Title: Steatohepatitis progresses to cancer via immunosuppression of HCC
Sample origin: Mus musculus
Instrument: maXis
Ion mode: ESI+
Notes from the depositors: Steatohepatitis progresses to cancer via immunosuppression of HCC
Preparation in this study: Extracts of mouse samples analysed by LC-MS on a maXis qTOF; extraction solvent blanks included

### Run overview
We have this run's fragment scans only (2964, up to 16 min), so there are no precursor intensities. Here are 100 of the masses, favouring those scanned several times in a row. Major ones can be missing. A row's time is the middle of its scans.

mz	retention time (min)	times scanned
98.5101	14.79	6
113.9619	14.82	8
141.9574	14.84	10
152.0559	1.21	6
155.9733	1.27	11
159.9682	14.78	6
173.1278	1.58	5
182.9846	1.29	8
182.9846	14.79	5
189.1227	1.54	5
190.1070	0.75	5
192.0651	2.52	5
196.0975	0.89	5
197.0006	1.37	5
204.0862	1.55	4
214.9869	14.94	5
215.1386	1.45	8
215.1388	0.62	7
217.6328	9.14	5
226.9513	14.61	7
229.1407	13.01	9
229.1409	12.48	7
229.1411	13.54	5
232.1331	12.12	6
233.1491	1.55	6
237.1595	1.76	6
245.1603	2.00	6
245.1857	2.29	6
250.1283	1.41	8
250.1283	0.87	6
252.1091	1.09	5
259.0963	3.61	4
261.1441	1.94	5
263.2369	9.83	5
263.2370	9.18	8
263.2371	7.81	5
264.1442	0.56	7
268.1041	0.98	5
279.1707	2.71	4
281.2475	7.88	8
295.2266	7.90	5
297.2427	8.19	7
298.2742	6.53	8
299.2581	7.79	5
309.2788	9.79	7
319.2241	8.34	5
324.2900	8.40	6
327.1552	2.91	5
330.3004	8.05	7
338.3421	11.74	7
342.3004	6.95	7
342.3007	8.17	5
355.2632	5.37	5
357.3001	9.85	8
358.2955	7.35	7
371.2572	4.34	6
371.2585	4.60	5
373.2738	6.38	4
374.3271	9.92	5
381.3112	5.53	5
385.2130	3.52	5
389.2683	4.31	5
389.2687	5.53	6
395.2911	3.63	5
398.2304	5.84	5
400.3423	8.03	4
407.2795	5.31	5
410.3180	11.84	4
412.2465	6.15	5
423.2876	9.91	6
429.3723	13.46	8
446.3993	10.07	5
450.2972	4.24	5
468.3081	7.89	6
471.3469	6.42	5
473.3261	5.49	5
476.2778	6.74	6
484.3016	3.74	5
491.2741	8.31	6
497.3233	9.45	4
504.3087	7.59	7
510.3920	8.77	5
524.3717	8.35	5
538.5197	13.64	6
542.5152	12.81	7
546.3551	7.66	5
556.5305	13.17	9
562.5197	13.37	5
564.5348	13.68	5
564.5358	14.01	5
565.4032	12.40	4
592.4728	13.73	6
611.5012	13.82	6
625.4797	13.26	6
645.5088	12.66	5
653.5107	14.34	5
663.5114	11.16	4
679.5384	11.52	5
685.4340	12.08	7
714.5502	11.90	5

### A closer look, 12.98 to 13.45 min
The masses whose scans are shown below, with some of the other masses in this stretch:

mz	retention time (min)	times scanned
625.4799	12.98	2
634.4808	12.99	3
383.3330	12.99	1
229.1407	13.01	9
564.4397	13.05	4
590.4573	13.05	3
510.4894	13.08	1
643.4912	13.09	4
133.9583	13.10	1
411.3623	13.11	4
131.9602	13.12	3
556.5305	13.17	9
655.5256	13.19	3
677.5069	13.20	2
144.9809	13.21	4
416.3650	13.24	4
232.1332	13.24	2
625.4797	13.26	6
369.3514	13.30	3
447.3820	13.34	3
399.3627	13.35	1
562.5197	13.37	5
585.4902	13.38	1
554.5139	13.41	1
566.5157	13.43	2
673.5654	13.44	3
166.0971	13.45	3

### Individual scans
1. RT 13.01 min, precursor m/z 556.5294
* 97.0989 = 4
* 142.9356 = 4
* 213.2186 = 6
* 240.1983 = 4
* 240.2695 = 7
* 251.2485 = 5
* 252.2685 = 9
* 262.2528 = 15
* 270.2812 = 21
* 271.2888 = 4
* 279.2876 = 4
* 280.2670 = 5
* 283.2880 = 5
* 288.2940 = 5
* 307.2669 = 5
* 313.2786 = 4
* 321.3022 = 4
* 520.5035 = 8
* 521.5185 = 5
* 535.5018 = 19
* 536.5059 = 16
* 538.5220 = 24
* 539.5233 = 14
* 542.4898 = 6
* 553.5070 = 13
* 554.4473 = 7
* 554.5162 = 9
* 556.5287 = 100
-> Likely formula C34H69NO4 ([M+H]+, ion C34H70NO4+).

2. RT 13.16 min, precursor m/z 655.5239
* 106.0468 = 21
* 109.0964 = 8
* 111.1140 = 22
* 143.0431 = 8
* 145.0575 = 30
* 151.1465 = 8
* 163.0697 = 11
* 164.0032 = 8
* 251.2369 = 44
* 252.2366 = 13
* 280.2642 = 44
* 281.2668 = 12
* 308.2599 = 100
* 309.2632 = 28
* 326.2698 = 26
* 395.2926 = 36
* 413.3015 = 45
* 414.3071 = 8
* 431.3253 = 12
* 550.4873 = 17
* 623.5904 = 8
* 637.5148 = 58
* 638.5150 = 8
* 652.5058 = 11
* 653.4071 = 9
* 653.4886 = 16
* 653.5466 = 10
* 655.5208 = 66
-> Ion formula C37H71N2O7+; adduct and structure open. This scan alone may not settle the call.

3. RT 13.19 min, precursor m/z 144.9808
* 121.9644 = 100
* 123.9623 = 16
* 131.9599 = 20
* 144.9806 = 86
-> Likely inorganic or metal-containing ion.

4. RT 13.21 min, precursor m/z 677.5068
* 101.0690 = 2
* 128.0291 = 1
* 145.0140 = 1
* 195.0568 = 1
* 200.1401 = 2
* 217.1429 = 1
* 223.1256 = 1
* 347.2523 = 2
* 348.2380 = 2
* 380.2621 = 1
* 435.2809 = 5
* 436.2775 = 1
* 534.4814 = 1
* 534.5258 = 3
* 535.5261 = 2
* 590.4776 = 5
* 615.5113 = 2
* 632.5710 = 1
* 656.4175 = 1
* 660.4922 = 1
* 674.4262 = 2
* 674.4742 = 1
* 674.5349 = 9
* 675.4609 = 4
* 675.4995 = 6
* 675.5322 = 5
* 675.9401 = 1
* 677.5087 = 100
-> Ion formula C37H70N2NaO7+; adduct and structure open. This ion alone may not settle the call.

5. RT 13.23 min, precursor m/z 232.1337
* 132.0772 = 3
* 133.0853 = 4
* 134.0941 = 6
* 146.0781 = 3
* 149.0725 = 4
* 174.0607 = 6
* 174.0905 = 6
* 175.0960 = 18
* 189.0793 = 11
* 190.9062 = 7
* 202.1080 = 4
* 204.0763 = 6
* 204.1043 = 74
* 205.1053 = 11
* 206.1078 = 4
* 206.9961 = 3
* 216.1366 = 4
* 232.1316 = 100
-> Ion formula C14H18NO2+; adduct and structure open. This scan alone may not settle the call.

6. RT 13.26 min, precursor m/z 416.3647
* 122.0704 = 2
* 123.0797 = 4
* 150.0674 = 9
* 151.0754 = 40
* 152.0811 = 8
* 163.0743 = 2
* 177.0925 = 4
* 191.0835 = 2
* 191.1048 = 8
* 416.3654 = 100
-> Fragments with one fitting formula: 151.0754 C9H11O2+, 122.0704 C6H8N3+. Tentative formulas, best first: C24H51NO2P+, score 0.14. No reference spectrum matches.

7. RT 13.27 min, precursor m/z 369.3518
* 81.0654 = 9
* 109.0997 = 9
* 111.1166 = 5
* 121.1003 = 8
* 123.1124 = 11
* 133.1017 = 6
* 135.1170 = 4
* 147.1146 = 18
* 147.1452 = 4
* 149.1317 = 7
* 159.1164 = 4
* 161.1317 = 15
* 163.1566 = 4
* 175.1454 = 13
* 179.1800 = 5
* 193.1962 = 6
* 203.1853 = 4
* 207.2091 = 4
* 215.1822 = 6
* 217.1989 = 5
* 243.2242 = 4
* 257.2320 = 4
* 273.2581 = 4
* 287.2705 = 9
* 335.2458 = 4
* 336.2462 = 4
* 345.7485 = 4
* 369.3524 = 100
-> Ion formula C27H45+; adduct and structure open.

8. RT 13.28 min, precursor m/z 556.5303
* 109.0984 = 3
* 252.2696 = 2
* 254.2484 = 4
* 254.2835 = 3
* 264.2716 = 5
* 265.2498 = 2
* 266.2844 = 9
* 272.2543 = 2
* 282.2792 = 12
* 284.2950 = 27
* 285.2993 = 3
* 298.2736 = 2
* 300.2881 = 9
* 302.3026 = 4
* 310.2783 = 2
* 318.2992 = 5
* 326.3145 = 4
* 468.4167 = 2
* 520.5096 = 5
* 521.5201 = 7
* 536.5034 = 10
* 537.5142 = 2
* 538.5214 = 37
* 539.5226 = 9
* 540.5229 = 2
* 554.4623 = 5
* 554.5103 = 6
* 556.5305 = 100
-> Ion formula C34H70NO4+; adduct and structure open.

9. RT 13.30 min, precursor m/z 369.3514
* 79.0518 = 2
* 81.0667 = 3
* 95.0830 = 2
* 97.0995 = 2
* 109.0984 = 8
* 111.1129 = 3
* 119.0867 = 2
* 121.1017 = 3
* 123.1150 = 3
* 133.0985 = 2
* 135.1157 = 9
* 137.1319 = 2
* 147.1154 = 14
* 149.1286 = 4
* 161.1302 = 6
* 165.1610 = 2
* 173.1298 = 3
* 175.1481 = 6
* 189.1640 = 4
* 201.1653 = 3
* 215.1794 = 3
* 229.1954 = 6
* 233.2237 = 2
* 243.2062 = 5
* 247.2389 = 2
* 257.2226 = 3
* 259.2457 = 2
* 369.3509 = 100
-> Ion formula C27H45+; adduct and structure open. This scan alone may not settle the call.

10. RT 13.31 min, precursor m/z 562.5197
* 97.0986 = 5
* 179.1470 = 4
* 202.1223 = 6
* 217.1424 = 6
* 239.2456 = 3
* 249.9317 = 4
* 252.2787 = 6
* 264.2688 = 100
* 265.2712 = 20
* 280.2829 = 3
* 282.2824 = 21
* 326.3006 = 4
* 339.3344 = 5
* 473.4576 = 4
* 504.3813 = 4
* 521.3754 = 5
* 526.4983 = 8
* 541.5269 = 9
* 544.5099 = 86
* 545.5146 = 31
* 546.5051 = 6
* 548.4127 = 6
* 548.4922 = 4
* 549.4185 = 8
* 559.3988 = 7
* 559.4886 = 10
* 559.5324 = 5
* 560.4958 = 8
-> Likely formula C36H67NO3 ([M+H]+, ion C36H68NO3+).
Peak formulas, by exact mass:
544.5099: C36H66NO2+ loss of H2O
526.4983: C36H64NO+ loss of 2 H2O
264.2688: C18H34N+
202.1223: C13H16NO+

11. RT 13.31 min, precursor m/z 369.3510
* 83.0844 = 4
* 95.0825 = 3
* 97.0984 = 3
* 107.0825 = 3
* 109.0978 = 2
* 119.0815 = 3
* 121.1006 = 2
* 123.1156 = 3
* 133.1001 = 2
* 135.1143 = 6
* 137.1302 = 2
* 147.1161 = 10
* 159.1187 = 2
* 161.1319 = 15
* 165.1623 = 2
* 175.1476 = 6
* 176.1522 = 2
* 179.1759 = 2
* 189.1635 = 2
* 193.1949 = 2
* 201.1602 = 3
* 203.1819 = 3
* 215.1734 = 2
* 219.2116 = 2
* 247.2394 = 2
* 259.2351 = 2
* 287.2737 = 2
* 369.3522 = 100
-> Ion formula C27H45+; adduct and structure open. This scan alone may not settle the call.
Peak formulas, by exact mass:
369.3522: C27H45+ precursor
287.2737: C21H35+ loss of C6H10
193.1949: C14H25+
189.1635: C14H21+
175.1476: C13H19+
165.1623: C12H21+
161.1319: C12H17+
147.1161: C11H15+
133.1001: C10H13+
123.1156: C9H15+
121.1006: C9H13+
83.0844: C6H11+

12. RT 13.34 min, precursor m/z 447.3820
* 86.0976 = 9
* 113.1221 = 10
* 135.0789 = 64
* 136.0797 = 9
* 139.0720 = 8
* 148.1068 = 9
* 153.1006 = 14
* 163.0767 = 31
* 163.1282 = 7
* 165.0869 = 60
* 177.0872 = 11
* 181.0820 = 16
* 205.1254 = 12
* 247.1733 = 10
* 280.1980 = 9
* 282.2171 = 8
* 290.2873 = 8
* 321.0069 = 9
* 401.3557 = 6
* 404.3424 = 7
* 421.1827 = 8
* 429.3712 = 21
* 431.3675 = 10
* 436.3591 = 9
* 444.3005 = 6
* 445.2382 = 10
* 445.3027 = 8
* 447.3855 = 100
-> Precursor loses H2O to 429.3712. Fragments with one fitting formula: 148.1068 C5H14N3O2+. No confident formula. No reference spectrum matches.

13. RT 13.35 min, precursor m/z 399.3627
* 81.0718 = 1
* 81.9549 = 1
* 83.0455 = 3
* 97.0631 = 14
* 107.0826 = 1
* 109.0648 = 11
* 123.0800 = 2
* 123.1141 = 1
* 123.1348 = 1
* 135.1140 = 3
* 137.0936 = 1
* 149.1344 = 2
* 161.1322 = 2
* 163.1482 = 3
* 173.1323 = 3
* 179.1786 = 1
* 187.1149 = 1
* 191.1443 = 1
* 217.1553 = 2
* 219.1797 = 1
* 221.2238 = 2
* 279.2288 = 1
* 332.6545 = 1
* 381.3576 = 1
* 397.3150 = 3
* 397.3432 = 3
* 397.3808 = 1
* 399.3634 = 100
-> Likely formula C28H46O ([M+H]+, ion C28H47O+).

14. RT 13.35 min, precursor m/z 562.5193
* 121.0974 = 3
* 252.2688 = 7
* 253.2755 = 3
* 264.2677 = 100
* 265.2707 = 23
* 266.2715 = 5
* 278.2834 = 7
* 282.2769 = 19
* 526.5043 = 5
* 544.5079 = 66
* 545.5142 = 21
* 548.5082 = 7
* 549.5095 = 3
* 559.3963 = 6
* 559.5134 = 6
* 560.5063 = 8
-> Cer 18:1;O2/18:2, C36H67NO3, [M+H]+; ceramide by its class-specific fragments. Double-bond positions are not determined.
Peak formulas, by exact mass:
544.5079: C36H66NO2+ loss of H2O
282.2769: C18H36NO+
278.2834: C19H36N+
264.2677: C18H34N+
252.2688: C17H34N+

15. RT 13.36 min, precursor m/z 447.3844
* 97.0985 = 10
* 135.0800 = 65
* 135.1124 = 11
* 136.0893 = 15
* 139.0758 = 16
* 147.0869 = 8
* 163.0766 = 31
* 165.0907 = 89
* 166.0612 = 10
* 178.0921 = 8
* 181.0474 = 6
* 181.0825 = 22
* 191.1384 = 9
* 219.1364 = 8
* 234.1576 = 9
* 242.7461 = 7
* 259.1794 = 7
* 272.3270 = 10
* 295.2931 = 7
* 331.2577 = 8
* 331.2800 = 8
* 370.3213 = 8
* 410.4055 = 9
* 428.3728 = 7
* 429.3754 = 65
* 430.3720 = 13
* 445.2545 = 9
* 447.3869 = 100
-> Fragments with one fitting formula: 139.0758 C8H11O2+, 135.1124 C5H15N2O2+, 135.0800 C9H11O+. No confident formula. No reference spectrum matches.

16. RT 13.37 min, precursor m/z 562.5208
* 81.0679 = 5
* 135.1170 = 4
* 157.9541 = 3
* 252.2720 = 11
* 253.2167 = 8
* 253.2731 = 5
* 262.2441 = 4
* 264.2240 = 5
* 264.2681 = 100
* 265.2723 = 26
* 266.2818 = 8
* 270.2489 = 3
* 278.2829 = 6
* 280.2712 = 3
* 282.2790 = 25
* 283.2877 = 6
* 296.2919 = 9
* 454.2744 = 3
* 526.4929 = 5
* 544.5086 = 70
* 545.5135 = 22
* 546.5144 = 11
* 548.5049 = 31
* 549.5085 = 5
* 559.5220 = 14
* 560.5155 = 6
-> ceramide; Cer 18:1;O2/18:2; C36H67NO3; [M+H]+.
Peak formulas, by exact mass:
548.5049: C35H66NO3+ loss of CH2
544.5086: C36H66NO2+ loss of H2O
282.2790: C18H36NO+
278.2829: C19H36N+
264.2681: C18H34N+
253.2167: C16H29O2+

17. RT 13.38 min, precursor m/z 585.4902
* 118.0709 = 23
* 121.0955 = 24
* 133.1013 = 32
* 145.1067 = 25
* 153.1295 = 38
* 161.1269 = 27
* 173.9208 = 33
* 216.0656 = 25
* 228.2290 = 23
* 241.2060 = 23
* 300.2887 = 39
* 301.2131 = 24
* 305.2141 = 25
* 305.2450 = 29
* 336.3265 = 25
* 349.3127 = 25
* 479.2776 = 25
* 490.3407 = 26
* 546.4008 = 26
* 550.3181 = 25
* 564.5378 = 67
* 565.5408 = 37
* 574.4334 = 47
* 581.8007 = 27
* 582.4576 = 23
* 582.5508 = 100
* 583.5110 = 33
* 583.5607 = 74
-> Tentative composition C38H65O4+. This scan alone may not settle the call.

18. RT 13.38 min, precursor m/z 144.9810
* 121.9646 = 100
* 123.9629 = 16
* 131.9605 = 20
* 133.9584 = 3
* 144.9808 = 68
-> Likely inorganic or metal-containing ion.

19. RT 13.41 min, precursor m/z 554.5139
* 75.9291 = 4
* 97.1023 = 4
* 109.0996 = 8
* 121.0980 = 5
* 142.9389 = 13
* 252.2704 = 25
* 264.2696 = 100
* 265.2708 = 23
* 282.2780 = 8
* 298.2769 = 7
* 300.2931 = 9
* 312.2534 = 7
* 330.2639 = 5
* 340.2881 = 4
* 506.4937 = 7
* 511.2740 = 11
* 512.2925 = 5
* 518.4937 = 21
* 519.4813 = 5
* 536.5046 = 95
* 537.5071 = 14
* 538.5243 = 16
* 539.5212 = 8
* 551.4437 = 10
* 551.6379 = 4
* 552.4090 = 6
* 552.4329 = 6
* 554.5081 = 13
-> Ion formula C34H68NO4+; adduct and structure open. This scan alone may not settle the call.

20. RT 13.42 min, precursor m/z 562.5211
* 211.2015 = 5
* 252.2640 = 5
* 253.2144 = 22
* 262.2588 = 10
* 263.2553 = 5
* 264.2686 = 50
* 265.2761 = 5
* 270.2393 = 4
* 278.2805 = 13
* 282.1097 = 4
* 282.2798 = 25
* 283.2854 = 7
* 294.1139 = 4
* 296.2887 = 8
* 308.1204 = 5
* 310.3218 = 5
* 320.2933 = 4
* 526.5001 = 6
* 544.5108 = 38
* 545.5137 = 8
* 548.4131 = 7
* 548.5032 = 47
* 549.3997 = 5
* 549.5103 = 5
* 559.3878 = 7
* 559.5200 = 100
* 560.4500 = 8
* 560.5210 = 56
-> Cer 18:1;O2/18:2, C36H67NO3, [M+H]+; ceramide by its class-specific fragments. Double-bond positions are not determined.
Peak formulas, by exact mass:
548.5032: C35H66NO3+ loss of CH2
320.2933: C21H38NO+
264.2686: C18H34N+
253.2144: C16H29O2+

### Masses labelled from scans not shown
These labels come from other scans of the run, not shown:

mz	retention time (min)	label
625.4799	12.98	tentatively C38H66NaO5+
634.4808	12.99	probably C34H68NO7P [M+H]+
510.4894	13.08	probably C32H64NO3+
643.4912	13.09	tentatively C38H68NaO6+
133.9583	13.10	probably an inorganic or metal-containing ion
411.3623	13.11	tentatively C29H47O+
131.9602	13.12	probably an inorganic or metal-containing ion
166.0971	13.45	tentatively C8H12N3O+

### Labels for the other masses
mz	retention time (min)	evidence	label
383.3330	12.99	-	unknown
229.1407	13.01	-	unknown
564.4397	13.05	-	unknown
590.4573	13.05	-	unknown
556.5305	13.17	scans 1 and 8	probably C34H69NO4 [M+H]+
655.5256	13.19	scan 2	probably C37H71N2O7+
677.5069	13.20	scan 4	probably C37H70N2NaO7+
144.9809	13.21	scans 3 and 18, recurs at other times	probably an inorganic or metal-containing ion (perhaps background, or a peak's tail)
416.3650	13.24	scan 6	unknown
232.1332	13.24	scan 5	probably C14H18NO2+
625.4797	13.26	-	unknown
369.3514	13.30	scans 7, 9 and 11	probably C27H45+
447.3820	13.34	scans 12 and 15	unknown
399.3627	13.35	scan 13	probably C28H46O [M+H]+
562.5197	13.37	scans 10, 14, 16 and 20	Cer 18:1;O2/18:2, C36H67NO3 [M+H]+
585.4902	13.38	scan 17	tentatively C38H65O4+
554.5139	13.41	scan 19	probably C34H68NO4+
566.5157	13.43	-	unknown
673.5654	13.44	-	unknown